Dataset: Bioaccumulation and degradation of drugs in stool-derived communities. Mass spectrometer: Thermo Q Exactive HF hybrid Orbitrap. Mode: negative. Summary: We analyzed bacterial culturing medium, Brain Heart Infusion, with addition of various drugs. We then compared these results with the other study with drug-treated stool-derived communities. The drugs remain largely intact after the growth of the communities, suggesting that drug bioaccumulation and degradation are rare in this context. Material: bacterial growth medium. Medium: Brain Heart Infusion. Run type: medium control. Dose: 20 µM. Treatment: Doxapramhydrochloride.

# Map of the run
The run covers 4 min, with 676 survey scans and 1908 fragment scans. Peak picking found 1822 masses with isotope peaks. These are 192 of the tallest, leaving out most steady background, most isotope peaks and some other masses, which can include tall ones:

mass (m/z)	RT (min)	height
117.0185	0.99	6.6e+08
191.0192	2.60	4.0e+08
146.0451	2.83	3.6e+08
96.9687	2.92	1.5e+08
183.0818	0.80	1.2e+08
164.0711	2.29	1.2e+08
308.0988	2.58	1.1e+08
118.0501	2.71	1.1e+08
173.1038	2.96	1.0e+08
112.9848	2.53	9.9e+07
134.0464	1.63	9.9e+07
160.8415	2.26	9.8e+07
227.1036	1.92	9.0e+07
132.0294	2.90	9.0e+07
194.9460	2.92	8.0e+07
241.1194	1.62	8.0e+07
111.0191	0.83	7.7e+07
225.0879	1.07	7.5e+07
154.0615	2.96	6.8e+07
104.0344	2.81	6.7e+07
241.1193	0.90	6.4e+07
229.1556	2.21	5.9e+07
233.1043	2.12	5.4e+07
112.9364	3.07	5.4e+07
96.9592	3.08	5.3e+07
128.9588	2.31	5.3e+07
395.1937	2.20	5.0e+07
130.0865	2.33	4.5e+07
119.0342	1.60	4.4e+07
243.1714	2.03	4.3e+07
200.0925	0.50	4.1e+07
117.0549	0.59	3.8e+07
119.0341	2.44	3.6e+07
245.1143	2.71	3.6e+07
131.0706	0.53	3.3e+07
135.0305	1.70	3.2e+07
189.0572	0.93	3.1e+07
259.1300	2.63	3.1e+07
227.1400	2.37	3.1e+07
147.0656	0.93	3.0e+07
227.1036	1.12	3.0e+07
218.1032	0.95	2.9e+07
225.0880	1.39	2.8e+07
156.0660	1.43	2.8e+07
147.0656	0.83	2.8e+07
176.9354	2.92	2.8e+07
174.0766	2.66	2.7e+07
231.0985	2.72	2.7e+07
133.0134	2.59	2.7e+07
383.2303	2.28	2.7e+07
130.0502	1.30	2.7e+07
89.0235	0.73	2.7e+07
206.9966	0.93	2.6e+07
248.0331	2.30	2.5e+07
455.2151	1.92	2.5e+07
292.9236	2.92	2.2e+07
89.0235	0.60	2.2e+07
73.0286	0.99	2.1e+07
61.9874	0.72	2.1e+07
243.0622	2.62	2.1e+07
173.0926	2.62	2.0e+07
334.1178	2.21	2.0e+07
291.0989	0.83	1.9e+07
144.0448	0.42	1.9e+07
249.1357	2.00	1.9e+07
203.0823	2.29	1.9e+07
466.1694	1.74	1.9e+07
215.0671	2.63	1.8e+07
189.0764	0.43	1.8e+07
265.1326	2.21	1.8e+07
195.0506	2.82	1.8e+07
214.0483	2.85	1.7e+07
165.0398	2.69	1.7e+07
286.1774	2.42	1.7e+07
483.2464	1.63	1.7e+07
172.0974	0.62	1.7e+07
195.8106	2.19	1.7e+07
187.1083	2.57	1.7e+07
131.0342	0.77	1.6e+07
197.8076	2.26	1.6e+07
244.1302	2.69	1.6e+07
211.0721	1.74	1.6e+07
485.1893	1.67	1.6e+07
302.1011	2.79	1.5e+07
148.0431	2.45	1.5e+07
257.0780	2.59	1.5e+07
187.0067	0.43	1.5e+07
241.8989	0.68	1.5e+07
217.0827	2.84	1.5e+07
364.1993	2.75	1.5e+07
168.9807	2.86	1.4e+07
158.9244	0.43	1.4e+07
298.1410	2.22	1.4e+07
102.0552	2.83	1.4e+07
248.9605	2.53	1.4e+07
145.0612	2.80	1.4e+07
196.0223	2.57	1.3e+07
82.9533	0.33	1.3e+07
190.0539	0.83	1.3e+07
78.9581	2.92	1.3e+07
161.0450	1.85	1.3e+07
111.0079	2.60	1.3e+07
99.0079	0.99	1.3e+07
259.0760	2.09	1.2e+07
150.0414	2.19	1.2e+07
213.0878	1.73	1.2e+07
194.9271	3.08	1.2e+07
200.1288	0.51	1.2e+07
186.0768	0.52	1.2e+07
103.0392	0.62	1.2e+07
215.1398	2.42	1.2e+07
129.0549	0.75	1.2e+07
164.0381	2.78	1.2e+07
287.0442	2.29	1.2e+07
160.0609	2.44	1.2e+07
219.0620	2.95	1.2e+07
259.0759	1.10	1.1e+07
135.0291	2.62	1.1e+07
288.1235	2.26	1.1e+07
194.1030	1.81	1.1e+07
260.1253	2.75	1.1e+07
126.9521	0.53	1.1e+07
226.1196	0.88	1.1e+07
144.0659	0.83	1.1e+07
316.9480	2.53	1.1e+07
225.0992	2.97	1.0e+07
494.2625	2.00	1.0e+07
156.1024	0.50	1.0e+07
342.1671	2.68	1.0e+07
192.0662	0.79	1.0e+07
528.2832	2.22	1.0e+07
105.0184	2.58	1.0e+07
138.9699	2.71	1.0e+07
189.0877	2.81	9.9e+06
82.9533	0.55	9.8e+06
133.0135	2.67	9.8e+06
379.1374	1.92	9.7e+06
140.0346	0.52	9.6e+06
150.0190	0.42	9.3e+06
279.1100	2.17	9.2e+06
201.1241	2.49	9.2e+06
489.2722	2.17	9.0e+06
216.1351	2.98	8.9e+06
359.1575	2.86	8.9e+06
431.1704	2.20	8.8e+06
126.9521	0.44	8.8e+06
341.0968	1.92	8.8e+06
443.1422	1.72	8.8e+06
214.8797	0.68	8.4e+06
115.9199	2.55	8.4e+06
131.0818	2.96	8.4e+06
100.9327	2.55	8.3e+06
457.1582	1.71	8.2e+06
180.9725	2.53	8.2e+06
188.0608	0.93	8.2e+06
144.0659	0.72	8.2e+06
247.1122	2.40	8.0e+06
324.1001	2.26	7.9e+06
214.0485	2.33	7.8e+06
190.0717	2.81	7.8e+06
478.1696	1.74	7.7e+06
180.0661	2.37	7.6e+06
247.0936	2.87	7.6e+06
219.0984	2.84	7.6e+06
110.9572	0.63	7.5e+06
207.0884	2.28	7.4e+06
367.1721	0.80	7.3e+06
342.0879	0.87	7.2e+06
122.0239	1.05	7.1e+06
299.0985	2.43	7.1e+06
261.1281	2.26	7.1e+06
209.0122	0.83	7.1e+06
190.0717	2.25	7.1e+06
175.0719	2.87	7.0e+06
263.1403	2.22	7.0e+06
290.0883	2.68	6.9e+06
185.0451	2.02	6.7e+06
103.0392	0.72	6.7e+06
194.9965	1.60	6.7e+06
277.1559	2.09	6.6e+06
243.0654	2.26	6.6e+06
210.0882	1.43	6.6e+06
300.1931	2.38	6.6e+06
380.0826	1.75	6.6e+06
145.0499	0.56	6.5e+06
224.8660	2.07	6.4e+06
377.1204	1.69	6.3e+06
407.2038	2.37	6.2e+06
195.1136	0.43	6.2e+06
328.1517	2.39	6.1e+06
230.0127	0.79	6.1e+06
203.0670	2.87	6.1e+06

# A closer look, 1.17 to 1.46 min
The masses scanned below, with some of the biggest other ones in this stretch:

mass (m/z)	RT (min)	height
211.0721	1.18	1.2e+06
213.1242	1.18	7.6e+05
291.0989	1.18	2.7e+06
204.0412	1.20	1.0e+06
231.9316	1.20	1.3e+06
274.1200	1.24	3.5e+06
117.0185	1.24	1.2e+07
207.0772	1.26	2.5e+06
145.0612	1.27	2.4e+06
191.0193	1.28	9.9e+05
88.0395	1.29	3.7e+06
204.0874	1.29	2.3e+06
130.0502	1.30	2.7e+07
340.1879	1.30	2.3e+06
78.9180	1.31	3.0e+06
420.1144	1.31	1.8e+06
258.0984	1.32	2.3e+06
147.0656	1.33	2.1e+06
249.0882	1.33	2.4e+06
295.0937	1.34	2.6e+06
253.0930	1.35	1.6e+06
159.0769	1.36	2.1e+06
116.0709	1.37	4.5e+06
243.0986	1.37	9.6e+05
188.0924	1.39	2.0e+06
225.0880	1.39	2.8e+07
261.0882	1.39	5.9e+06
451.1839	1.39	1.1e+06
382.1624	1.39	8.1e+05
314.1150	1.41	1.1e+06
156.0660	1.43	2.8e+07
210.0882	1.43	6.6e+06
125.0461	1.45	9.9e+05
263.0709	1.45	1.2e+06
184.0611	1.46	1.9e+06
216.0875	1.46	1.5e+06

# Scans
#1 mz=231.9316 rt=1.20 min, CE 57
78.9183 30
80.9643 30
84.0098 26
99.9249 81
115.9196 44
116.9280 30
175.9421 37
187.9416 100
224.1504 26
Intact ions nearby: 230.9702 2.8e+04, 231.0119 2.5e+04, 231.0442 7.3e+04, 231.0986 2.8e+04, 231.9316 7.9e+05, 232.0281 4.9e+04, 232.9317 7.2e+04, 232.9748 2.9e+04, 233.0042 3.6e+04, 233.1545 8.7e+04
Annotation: Reads as inorganic or metal-containing ion. A better scan would help confirm this. Estimated probability 0.78.

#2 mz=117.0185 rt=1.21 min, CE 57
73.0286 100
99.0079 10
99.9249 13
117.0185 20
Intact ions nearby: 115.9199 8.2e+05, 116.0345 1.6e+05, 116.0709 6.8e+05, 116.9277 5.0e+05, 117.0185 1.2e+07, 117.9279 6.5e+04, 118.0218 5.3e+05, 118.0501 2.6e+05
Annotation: [M-H]- of C4H6O4, probably Succinic acid, O=C(O)CCC(=O)O. Estimated probability 0.75.
Chance of each structure for C4H6O4 [M-H]-: Succinic acid, O=C(O)CCC(=O)O, p=0.75 | not listed, p=0.25
Peak formulas, by exact mass: 73.0286 = C3H5O2- (CO2 lost) | 99.0079 = C4H3O3- (H2O lost) | 117.0185 = C4H5O4- precursor

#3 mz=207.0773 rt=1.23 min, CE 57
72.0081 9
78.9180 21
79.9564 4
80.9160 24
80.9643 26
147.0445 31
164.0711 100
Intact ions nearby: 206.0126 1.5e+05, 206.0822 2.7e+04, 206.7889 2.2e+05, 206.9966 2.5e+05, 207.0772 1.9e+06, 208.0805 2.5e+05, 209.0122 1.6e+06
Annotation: [M-H]- of C10H12N2O3, probably N-carbamoylphenylalanine, NC(=O)NC(Cc1ccccc1)C(=O)O. Estimated probability 0.77. Likely class: Carboxylic acids and derivatives.
Chance of each structure for C10H12N2O3 [M-H]-: N-carbamoylphenylalanine, NC(=O)NC(Cc1ccccc1)C(=O)O, p=0.77 | not listed, p=0.23
Peak formulas, by exact mass: 72.0081 = C2H2NO2- | 147.0445 = C9H7O2- (CH4N2O lost) | 164.0711 = C9H10NO2- (HNCO lost)

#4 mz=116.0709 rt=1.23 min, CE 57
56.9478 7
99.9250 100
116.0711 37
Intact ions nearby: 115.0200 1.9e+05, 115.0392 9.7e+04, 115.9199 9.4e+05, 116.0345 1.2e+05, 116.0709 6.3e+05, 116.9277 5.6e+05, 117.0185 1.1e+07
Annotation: The ion is C5H10NO2-. A better scan would help confirm this. The spectrum may be mixed.

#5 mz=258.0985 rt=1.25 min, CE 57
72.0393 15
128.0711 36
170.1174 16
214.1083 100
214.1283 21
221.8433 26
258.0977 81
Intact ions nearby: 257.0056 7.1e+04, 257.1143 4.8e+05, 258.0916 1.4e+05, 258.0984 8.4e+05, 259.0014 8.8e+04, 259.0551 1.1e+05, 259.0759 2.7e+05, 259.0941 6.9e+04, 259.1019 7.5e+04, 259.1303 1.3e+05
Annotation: Best ion formula, uncertain: C11H16NO6-. A better scan would help confirm this. Estimated probability 0.70.
Peak formulas, by exact mass: 128.0711 = C6H10NO2- | 170.1174 = C9H16NO2- (C2O4 lost) | 214.1083 = C10H16NO4- (CO2 lost) | 258.0977 = C11H16NO6- precursor

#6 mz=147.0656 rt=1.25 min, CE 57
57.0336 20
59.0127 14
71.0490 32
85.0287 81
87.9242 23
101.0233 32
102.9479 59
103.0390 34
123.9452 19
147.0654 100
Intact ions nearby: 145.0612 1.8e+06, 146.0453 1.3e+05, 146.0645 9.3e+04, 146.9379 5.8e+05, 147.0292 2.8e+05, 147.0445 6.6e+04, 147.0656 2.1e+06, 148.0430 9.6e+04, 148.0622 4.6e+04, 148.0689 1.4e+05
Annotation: Best ion formula, uncertain: C6H11O4-. Estimated probability 0.88.
Peak formulas, by exact mass: 57.0336 = C3H5O- (C3H6O3 lost) | 59.0127 = C2H3O2- (C4H8O2 lost) | 71.0490 = C4H7O- (C2H4O3 lost) | 85.0287 = C4H5O2- (C2H6O2 lost) | 101.0233 = C4H5O3- (C2H6O lost) | 103.0390 = C4H7O3- (C2H4O lost) | 147.0654 = C6H11O4- precursor

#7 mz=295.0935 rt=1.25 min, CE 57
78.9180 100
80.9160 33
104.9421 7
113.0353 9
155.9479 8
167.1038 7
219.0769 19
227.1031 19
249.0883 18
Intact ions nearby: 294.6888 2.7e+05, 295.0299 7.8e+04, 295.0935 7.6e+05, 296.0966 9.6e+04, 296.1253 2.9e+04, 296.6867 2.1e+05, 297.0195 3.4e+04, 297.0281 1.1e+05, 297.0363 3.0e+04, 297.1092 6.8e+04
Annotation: Best ion formula, uncertain: C13H15N2O6-.

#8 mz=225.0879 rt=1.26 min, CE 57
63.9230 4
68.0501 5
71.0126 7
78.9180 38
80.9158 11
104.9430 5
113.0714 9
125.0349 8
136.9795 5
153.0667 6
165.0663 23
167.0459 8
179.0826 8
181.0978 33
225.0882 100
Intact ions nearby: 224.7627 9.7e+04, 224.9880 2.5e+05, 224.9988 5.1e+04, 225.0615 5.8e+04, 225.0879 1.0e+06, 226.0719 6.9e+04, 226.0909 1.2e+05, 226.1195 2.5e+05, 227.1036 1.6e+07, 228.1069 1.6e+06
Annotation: The ion is C10H13N2O4-. Estimated probability 1.00. Likely class: Carboxylic acids and derivatives.
Peak formulas, by exact mass: 68.0501 = C4H6N- | 71.0126 = C3H3O2- | 113.0714 = C5H9N2O- | 125.0349 = C5H5N2O2- | 153.0667 = C7H9N2O2- (C3H4O2 lost) | 165.0663 = C8H9N2O2- (C2H4O2 lost) | 167.0459 = C7H7N2O3- (C3H6O lost) | 179.0826 = C9H11N2O2- (CH2O2 lost) | 181.0978 = C9H13N2O2- (CO2 lost) | 225.0882 = C10H13N2O4- precursor

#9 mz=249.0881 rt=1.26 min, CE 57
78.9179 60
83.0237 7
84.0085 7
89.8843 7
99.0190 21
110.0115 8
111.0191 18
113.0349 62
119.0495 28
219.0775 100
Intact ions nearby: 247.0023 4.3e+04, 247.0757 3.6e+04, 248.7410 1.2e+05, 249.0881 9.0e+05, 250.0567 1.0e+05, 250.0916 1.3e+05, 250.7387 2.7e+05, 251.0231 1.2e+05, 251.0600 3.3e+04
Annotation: [M-H]- of C12H14N2O4; probably Cyclo-(D-seryl-tyrosyl), O=C1NC(Cc2ccc(O)cc2)C(=O)NC1CO or a near isomer. Estimated probability 0.75. Likely class: Carboxylic acids and derivatives.
Peak formulas, by exact mass: 83.0237 = C3H3N2O- | 84.0085 = C3H2NO2- | 99.0190 = C3H3N2O2- | 111.0191 = C4H3N2O2- | 113.0349 = C4H5N2O2- | 119.0495 = C8H7O- | 219.0775 = C11H11N2O3- (CH2O lost)

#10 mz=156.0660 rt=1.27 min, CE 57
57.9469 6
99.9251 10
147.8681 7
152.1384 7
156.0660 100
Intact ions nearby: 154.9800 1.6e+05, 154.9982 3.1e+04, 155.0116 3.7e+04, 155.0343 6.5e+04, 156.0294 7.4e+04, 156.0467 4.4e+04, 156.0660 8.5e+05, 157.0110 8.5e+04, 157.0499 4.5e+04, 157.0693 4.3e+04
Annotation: Best ion formula, uncertain: C7H10NO3-.

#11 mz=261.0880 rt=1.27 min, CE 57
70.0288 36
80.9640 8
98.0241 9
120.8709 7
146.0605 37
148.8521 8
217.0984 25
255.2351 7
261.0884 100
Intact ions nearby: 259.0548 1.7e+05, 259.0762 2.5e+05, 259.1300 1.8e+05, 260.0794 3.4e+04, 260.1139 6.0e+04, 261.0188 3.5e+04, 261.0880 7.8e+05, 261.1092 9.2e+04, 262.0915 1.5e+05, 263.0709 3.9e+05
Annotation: [M-H]- of C13H14N2O4; a weak lead is O=C(O)CC1NC(=O)C(Cc2ccccc2)NC1=O or something close to it. Estimated probability 0.64. Likely class: Carboxylic acids and derivatives.
Peak formulas, by exact mass: 70.0288 = C3H4NO- | 98.0241 = C4H4NO2- | 146.0605 = C9H8NO- | 217.0984 = C12H13N2O2- (CO2 lost) | 261.0884 = C13H13N2O4- precursor

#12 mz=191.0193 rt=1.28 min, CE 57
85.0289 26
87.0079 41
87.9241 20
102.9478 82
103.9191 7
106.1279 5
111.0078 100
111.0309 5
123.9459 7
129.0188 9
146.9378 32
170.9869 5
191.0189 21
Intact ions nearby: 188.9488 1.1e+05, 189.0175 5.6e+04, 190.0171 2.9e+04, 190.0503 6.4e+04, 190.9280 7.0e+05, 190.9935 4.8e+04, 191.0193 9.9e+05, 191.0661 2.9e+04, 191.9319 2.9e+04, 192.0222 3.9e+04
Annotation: [M-H]- of C6H8O7, probably Citric acid, O=C(O)CC(O)(CC(=O)O)C(=O)O. Estimated probability 0.87. Likely class: Carboxylic acids and derivatives.
Chance of each structure for C6H8O7 [M-H]-: Citric acid, O=C(O)CC(O)(CC(=O)O)C(=O)O, p=0.87 | not listed, p=0.13
Peak formulas, by exact mass: 85.0289 = C4H5O2- | 87.0079 = C3H3O3- | 111.0078 = C5H3O3- (CH4O4 lost) | 129.0188 = C5H5O4- (CH2O3 lost) | 191.0189 = C6H7O7- precursor

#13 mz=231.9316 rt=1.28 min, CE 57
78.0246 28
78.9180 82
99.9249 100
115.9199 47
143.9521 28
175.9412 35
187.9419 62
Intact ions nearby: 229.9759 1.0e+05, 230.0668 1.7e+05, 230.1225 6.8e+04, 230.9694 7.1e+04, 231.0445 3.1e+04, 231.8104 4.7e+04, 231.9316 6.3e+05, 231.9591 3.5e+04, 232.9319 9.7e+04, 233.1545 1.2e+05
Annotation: Reads as inorganic or metal-containing ion. A better scan would help confirm this. Estimated probability 0.78.

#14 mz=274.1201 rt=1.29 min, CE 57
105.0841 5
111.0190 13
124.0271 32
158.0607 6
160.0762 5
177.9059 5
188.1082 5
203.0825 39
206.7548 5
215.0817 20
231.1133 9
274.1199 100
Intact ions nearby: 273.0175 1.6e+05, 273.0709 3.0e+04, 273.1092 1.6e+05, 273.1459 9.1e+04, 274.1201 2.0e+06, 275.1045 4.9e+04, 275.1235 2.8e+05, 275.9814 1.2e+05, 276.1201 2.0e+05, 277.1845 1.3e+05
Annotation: [M-H]- of C14H17N3O3; probably Cyclo(S-Phe-S-Gln), NC(=O)CCC1NC(=O)C(Cc2ccccc2)NC1=O or a near isomer. Estimated probability 0.71. Likely class: Carboxylic acids and derivatives.
Peak formulas, by exact mass: 111.0190 = C4H3N2O2- | 158.0607 = C10H8NO- | 160.0762 = C10H10NO- | 188.1082 = C12H14NO- (C2H2N2O2 lost) | 203.0825 = C11H11N2O2- (C3H5NO lost) | 215.0817 = C12H11N2O2- (C2H5NO lost) | 231.1133 = C13H15N2O2- (HNCO lost) | 274.1199 = C14H16N3O3- precursor

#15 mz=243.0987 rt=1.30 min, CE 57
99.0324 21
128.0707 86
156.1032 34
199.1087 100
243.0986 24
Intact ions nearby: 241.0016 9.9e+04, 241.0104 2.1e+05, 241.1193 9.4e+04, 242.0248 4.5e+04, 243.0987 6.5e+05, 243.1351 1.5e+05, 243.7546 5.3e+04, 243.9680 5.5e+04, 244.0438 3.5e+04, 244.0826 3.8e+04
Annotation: Best ion formula, uncertain: C10H15N2O5-. Estimated probability 0.74. Likely class: Carboxylic acids and derivatives.
Peak formulas, by exact mass: 128.0707 = C6H10NO2- | 156.1032 = C8H14NO2- (C2HNO3 lost) | 199.1087 = C9H15N2O3- (CO2 lost) | 243.0986 = C10H15N2O5- precursor

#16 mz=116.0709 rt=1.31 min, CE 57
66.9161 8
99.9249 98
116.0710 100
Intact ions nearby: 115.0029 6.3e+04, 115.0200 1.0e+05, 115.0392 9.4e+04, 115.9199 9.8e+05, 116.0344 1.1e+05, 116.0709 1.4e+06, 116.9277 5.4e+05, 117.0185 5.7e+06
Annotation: The ion is C5H10NO2-. A better scan would help confirm this.

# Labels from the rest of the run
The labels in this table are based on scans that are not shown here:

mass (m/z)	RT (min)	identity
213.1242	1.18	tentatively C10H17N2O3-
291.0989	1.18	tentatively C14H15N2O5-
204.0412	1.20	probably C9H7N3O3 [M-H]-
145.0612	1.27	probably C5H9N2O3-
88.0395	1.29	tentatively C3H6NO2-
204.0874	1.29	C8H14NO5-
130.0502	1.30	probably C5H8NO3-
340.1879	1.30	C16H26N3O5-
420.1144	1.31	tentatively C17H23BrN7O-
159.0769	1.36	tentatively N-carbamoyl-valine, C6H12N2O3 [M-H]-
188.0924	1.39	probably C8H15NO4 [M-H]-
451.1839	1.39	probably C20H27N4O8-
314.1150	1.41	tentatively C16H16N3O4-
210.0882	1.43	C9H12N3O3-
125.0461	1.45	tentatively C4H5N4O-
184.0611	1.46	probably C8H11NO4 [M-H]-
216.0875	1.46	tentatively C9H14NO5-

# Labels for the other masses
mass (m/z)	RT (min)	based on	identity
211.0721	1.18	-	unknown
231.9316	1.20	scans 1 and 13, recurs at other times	probably an inorganic or metal-containing ion (perhaps background, or a peak's tail)
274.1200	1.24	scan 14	likely Cyclo(S-Phe-S-Gln) or an isomer, C14H17N3O3 [M-H]-
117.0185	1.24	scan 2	likely Succinic acid, C4H6O4 [M-H]-
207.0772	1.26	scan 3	likely N-carbamoylphenylalanine, C10H12N2O3 [M-H]-
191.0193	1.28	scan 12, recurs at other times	likely Citric acid, C6H8O7 [M-H]- (perhaps background, or a peak's tail)
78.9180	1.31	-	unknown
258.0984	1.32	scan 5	tentatively C11H16NO6-
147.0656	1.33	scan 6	tentatively C6H11O4-
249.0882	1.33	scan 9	likely Cyclo-(D-seryl-tyrosyl) or an isomer, C12H14N2O4 [M-H]-
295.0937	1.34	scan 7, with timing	probably [M+HCOO]- of the molecule that gives 249.0882 (likely Cyclo-(D-seryl-tyrosyl) or an isomer)
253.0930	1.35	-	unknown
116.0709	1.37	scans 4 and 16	probably C5H10NO2- (the spectrum may be mixed)
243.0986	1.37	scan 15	tentatively C10H15N2O5-
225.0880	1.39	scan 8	C10H13N2O4-
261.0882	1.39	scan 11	tentatively O=C(O)CC1NC(=O)C(Cc2ccccc2)NC1=O or an isomer, C13H14N2O4 [M-H]-
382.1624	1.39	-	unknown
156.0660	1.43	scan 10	tentatively C7H10NO3-
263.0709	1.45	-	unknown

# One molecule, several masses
- At 1.33 min, 2 masses probably come from one molecule, likely Cyclo-(D-seryl-tyrosyl) or an isomer (C12H14N2O4): 249.0882 [M-H]- and 295.0937 [M+HCOO]-.